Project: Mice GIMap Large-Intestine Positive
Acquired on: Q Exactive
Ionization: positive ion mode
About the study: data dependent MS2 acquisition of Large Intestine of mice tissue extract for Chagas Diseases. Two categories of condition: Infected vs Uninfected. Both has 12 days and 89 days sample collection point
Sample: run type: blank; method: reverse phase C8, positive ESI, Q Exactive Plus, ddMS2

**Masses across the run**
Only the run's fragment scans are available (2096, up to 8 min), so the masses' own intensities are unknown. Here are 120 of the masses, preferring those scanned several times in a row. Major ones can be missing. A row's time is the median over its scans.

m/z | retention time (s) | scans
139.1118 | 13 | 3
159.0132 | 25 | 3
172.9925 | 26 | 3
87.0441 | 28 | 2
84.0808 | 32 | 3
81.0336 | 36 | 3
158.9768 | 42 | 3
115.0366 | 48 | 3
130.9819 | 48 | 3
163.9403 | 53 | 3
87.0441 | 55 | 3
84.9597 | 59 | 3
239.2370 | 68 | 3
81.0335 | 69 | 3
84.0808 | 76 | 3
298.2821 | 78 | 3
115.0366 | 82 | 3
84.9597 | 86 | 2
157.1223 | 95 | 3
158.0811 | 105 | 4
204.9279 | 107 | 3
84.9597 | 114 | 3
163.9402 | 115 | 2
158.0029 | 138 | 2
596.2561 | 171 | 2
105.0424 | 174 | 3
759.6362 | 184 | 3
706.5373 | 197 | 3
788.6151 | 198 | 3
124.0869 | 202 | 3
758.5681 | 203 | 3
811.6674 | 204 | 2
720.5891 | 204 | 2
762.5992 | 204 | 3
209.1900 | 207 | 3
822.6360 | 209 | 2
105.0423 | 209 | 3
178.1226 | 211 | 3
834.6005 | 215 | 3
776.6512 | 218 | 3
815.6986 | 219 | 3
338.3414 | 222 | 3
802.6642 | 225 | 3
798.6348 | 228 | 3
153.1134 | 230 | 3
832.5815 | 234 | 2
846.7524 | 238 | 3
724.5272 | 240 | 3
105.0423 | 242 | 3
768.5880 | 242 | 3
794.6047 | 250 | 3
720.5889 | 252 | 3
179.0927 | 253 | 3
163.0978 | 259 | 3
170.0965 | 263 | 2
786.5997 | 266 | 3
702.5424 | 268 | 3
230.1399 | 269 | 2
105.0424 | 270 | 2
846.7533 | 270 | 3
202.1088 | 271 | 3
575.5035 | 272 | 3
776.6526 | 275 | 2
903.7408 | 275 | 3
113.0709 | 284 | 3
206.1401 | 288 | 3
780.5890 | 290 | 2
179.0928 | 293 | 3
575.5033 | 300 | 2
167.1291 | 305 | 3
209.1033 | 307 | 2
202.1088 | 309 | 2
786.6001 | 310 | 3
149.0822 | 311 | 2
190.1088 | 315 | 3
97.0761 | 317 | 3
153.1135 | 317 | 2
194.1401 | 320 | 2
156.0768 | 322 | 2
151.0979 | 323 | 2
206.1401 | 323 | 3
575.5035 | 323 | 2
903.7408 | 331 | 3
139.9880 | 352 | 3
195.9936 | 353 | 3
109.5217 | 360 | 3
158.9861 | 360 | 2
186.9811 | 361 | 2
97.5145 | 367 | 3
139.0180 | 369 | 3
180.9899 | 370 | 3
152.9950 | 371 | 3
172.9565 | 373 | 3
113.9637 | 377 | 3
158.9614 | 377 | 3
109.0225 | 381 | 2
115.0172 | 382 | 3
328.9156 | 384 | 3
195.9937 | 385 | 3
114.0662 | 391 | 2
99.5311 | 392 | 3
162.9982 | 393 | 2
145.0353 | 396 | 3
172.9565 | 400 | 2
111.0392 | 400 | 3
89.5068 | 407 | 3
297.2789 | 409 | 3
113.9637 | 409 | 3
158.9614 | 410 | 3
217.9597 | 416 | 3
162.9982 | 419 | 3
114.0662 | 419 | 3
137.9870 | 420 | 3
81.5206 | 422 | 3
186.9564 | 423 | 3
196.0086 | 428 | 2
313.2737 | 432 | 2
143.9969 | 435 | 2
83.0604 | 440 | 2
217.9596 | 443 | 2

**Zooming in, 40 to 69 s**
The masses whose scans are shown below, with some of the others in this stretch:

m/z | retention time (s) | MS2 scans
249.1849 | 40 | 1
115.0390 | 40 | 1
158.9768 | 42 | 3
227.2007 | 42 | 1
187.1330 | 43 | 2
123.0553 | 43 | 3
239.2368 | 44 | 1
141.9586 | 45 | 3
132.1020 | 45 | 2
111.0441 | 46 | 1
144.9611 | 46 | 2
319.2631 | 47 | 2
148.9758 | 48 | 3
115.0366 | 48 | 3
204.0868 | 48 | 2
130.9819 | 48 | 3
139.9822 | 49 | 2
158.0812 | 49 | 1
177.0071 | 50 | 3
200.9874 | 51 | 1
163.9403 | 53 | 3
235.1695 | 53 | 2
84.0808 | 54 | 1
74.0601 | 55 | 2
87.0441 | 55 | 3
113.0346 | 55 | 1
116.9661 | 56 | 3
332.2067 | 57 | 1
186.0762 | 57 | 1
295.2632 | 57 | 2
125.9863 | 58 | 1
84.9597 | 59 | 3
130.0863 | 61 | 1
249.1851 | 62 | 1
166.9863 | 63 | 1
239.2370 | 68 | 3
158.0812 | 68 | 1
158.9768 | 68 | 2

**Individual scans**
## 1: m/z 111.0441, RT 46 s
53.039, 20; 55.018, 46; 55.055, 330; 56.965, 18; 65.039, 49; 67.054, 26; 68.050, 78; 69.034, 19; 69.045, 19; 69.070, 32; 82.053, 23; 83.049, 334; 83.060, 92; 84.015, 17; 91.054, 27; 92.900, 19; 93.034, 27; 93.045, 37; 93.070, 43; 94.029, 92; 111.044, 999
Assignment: Ion C6H7O2+, likely [M+H]+ of C6H6O2; structure open.
Possible structures (probability): Hydroquinone, Oc1ccc(O)cc1 as [M+H]+ 14%; 6-hydroxyhex-4-ynoic acid, O=C(O)CCC#CCO as [M+H-H2O]+ 4%; other 82%
Assigned peaks: 111.044 precursor; 93.034 C6H5O+; 83.049 C5H7O+; 69.034 C4H5O+; 67.054 C5H7+; 65.039 C5H5+; 55.055 C4H7+; 55.018 C3H3O+; 53.039 C4H5+

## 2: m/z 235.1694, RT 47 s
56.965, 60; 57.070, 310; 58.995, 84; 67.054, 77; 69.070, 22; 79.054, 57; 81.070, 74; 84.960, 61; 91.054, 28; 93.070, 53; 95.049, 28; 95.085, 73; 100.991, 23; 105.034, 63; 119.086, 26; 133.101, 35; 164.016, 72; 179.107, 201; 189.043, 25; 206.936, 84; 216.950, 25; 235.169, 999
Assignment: Ion formula C15H23O2+; adduct and structure open.
Assigned peaks: 235.169 precursor; 179.107 C11H15O2+; 133.101 C10H13+; 119.086 C9H11+; 105.034 C7H5O+; 95.085 C7H11+; 95.049 C6H7O+; 93.070 C7H9+; 91.054 C7H7+; 81.070 C6H9+; 79.054 C6H7+; 69.070 C5H9+; 67.054 C5H7+; 57.070 C4H9+

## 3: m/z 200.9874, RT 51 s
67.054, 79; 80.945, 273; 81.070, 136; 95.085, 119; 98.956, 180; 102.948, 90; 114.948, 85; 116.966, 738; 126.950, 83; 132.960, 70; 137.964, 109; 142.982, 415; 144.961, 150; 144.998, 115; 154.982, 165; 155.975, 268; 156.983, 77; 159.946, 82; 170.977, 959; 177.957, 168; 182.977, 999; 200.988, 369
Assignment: Reads as inorganic or metal-containing ion.

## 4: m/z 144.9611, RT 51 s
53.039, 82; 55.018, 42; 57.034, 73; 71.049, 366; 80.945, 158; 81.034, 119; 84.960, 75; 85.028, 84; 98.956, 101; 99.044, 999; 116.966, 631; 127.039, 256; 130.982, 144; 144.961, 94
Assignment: Losses from the precursor: CO to 116.966, CH2O2 to 98.956, CH2O2 + H2O to 80.945.

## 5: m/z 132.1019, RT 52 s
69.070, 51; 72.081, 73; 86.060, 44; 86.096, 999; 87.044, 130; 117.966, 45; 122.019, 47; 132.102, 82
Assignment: [M+H]+ of C6H13NO2; a weak lead is Leucine, CC(C)CC(N)C(=O)O or something close to it. Likely class: Carboxylic acids and derivatives.
Possible structures for C6H13NO2 [M+H]+ (probability): Leucine, CC(C)CC(N)C(=O)O 32%; Isoleucine, CCC(C)C(N)C(=O)O 9%; other 59%
Assigned peaks: 132.102 precursor; 87.044 C4H7O2+; 86.096 C5H12N+; 86.060 C4H8NO+; 72.081 C4H10N+; 69.070 C5H9+

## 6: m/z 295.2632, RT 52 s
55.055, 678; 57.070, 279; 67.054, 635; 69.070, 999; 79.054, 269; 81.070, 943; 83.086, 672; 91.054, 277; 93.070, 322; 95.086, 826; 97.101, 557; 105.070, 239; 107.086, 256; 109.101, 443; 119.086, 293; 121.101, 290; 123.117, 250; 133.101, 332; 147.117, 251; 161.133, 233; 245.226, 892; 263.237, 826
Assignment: Tentatively the lipid FA 18:1;O methyl ester (C19H36O3, [M+H-H2O]+).
Assigned peaks: 263.237 C18H31O+; 245.226 C18H29+; 161.133 C12H17+; 147.117 C11H15+; 133.101 C10H13+; 123.117 C9H15+; 121.101 C9H13+; 119.086 C9H11+; 109.101 C8H13+; 107.086 C8H11+; 105.070 C8H9+; 97.101 C7H13+; 95.086 C7H11+; 93.070 C7H9+; 91.054 C7H7+; 83.086 C6H11+; 81.070 C6H9+; 79.054 C6H7+; 69.070 C5H9+; 67.054 C5H7+; 57.070 C4H9+; 55.055 C4H7+

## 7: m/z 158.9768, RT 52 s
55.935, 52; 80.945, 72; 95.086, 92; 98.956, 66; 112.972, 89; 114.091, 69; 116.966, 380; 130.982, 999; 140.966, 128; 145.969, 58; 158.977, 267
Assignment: Reads as inorganic or metal-containing ion. A better scan would help confirm this.

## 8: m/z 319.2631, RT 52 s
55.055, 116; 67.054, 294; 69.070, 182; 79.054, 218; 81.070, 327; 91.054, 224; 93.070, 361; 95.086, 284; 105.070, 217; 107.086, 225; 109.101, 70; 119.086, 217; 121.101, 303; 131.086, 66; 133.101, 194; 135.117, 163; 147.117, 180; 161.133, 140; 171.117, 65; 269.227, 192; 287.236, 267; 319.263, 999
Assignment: Tentatively the lipid FA 20:3;O methyl ester (C21H36O3, [M+H-H2O]+).
Assigned peaks: 319.263 precursor; 287.236 C20H31O+; 269.227 C20H29+; 171.117 C13H15+; 161.133 C12H17+; 147.117 C11H15+; 135.117 C10H15+; 133.101 C10H13+; 131.086 C10H11+; 121.101 C9H13+; 119.086 C9H11+; 109.101 C8H13+; 107.086 C8H11+; 105.070 C8H9+; 95.086 C7H11+; 93.070 C7H9+; 91.054 C7H7+; 81.070 C6H9+; 79.054 C6H7+; 69.070 C5H9+; 67.054 C5H7+; 55.055 C4H7+

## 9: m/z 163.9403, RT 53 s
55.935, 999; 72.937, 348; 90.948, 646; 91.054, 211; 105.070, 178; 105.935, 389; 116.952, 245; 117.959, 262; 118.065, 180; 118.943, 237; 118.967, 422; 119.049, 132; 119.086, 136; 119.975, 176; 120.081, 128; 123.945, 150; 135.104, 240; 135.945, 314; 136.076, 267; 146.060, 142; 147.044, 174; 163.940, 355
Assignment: Reads as inorganic or metal-containing ion.

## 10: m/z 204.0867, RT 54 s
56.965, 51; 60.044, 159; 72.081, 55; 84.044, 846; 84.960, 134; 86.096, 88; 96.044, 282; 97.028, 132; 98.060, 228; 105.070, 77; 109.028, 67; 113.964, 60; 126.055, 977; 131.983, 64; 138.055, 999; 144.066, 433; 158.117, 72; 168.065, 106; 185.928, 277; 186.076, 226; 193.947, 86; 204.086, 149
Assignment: [M+H-H2O]+ of C8H15NO6; probably N-acetylglucosamine, CC(=O)NC1C(O)OC(CO)C(O)C1O or a near isomer. Likely class: Organooxygen compounds.
Possible structures for C8H15NO6 [M+H-H2O]+ (probability): N-acetylglucosamine, CC(=O)NC1C(O)OC(CO)C(O)C1O 33%; N-Acetyl-D-Mannosamine, CC(=O)NC(C=O)C(O)C(O)C(O)CO 5%; other 62%
Assigned peaks: 204.086 precursor; 186.076 C8H12NO4+; 168.065 C8H10NO3+; 144.066 C6H10NO3+; 138.055 C7H8NO2+; 126.055 C6H8NO2+; 109.028 C6H5O2+; 98.060 C5H8NO+; 97.028 C5H5O2+; 96.044 C5H6NO+; 86.096 C5H12N+; 84.044 C4H6NO+; 72.081 C4H10N+; 60.044 C2H6NO+

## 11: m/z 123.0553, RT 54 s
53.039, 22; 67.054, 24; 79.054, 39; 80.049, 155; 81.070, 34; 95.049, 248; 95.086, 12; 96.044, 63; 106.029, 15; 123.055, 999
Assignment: Ion formula C6H7N2O+; adduct and structure open.

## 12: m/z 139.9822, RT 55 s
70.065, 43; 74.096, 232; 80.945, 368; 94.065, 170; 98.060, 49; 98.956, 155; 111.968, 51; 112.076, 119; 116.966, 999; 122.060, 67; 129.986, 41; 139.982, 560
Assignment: Reads as inorganic or metal-containing ion. A better scan would help confirm this.

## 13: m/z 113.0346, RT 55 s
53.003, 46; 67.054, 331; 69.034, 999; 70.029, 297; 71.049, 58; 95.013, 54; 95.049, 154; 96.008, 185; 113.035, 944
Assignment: [M+H]+ of C4H4N2O2; best candidate, uncertain: Uracil, O=c1cc[nH]c(=O)[nH]1.

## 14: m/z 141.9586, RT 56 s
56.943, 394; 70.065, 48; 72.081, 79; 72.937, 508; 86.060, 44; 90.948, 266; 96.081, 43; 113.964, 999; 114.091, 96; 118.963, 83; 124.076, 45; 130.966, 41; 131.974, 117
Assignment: Reads as inorganic or metal-containing ion.

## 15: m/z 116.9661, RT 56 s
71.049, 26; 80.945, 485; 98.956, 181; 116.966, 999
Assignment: Losses from the precursor: H2O to 98.956, 2 H2O to 80.945.

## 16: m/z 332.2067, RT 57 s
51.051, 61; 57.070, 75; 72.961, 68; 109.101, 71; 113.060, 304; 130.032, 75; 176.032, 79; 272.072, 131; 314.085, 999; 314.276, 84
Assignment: Ion formula probably C16H30NO6+. A better scan would help confirm this.

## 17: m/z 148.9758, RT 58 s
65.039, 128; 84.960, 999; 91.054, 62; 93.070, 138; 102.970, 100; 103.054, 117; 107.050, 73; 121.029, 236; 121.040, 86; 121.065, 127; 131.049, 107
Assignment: Losses from the precursor: CH2O2 to 102.970, CH2O2 + H2O to 84.960.

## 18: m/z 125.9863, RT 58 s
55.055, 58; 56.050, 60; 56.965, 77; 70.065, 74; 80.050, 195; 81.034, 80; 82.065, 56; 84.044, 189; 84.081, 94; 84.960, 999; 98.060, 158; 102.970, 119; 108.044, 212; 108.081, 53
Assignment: Reads as calcium adduct ion (CaC3H4NO2+).

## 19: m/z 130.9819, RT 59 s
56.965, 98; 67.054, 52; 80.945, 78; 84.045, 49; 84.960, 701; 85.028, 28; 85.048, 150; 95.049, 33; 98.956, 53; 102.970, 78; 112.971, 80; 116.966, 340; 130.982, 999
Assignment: Losses from the precursor: H2O to 112.971.

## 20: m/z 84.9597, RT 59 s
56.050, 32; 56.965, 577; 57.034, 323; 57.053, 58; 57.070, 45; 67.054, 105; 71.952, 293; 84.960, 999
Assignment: Losses from the precursor: CO to 56.965.

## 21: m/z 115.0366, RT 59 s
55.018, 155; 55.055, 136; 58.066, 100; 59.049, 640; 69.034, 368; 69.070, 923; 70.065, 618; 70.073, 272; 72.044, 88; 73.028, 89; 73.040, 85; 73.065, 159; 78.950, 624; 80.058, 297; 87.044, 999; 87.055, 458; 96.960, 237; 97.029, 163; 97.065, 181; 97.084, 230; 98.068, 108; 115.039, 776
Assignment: Fragments with one fitting formula: 73.040 C2H5N2O+, 73.028 C3H5O2+, 59.049 C3H7O+.

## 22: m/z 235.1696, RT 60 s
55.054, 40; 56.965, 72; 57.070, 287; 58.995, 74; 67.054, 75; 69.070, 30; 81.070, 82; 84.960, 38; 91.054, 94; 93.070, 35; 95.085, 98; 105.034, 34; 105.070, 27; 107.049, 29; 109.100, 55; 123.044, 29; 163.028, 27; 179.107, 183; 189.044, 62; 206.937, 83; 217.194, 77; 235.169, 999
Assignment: [M+H]+ of C15H22O2; best candidate, uncertain: 3,5-Ditert-butyl-4-hydroxybenzaldehyde, CC(C)(C)c1cc(C=O)cc(C(C)(C)C)c1O.
Possible structures for C15H22O2 [M+H]+ (probability): 3,5-Ditert-butyl-4-hydroxybenzaldehyde, CC(C)(C)c1cc(C=O)cc(C(C)(C)C)c1O 51%; 3,5-Di-tert-butylsalicylaldehyde, CC(C)(C)c1cc(C=O)c(O)c(C(C)(C)C)c1 12%; other 37%
Assigned peaks: 235.169 precursor; 179.107 C11H15O2+; 123.044 C7H7O2+; 109.100 C8H13+; 107.049 C7H7O+; 105.070 C8H9+; 105.034 C7H5O+; 95.085 C7H11+; 93.070 C7H9+; 91.054 C7H7+; 81.070 C6H9+; 69.070 C5H9+; 67.054 C5H7+; 57.070 C4H9+; 55.054 C4H7+

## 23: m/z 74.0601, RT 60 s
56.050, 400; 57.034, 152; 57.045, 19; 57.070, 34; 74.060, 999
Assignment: [M+H]+ of C3H7NO; best candidate, uncertain: Aminoacetone, CC(=O)CN.
Possible structures for C3H7NO [M+H]+ (probability): Aminoacetone, CC(=O)CN 52%; other 48%
Assigned peaks: 74.060 precursor; 57.034 C3H5O+; 56.050 C3H6N+

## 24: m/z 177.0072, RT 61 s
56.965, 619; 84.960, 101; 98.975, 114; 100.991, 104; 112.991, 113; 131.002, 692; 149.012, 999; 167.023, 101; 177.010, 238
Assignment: Reads as calcium adduct ion (CaC4H9O5+).

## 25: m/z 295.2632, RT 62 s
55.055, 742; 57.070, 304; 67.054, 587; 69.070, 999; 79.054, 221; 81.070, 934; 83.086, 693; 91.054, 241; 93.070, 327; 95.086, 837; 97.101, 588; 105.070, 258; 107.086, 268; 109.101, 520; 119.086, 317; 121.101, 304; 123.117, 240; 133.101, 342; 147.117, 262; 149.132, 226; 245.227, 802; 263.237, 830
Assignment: Tentatively the lipid FA 18:1;O methyl ester (C19H36O3, [M+H-H2O]+).
Assigned peaks: 263.237 C18H31O+; 245.227 C18H29+; 149.132 C11H17+; 147.117 C11H15+; 133.101 C10H13+; 123.117 C9H15+; 121.101 C9H13+; 119.086 C9H11+; 109.101 C8H13+; 107.086 C8H11+; 105.070 C8H9+; 97.101 C7H13+; 95.086 C7H11+; 93.070 C7H9+; 91.054 C7H7+; 83.086 C6H11+; 81.070 C6H9+; 79.054 C6H7+; 69.070 C5H9+; 67.054 C5H7+; 57.070 C4H9+; 55.055 C4H7+

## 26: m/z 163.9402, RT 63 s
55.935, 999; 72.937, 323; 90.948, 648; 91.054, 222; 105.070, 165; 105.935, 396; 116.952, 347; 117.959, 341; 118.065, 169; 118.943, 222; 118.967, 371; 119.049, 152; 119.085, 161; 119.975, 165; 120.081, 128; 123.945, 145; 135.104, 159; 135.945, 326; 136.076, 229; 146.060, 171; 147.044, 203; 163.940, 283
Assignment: Reads as inorganic or metal-containing ion.

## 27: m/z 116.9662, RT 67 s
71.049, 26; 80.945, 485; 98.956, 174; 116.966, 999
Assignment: Reads as inorganic or metal-containing ion.

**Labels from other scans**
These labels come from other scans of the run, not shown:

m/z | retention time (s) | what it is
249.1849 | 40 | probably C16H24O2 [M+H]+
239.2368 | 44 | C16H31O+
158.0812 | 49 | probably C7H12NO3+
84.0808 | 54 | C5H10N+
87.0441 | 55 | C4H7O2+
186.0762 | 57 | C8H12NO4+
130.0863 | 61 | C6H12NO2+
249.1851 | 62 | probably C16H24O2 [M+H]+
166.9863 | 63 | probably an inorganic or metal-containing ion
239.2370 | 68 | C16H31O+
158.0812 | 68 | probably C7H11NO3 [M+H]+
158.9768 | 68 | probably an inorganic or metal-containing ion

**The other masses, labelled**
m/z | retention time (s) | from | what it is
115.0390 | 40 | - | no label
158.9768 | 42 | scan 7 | probably an inorganic or metal-containing ion
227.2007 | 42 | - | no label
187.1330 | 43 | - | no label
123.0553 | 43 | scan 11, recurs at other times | probably C6H7N2O+ (perhaps background, or a peak's tail)
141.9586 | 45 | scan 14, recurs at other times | probably an inorganic or metal-containing ion (perhaps background, or a peak's tail)
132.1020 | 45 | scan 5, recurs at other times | tentatively Leucine or an isomer, C6H13NO2 [M+H]+ (perhaps background, or a peak's tail)
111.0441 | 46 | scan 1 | probably C6H6O2 [M+H]+
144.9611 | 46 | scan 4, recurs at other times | no label (perhaps background, or a peak's tail)
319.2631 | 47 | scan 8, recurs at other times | tentatively FA 20:3;O methyl ester, C21H36O3 [M+H-H2O]+ (perhaps background, or a peak's tail)
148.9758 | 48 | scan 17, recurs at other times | no label (perhaps background, or a peak's tail)
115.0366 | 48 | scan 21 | no label
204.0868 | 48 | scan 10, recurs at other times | likely N-acetylglucosamine or an isomer, C8H15NO6 [M+H-H2O]+ (perhaps background, or a peak's tail)
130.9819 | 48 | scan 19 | no label
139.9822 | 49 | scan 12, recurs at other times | probably an inorganic or metal-containing ion (perhaps background, or a peak's tail)
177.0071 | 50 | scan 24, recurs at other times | probably a calcium adduct ion (perhaps background, or a peak's tail)
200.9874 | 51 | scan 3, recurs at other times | probably an inorganic or metal-containing ion (perhaps background, or a peak's tail)
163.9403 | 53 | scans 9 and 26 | probably an inorganic or metal-containing ion
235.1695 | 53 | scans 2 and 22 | tentatively 3,5-Ditert-butyl-4-hydroxybenzaldehyde, C15H22O2 [M+H]+, usually a lab contaminant
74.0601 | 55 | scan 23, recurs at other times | tentatively Aminoacetone, C3H7NO [M+H]+ (perhaps background, or a peak's tail)
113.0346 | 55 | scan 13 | tentatively Uracil, C4H4N2O2 [M+H]+
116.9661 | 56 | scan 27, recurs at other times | probably an inorganic or metal-containing ion (perhaps background, or a peak's tail)
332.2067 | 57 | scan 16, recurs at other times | tentatively C16H30NO6+ (perhaps background, or a peak's tail)
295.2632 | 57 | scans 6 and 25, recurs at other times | tentatively FA 18:1;O methyl ester, C19H36O3 [M+H-H2O]+ (perhaps background, or a peak's tail)
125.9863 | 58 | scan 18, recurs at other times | probably a calcium adduct ion (perhaps background, or a peak's tail)
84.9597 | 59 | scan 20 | no label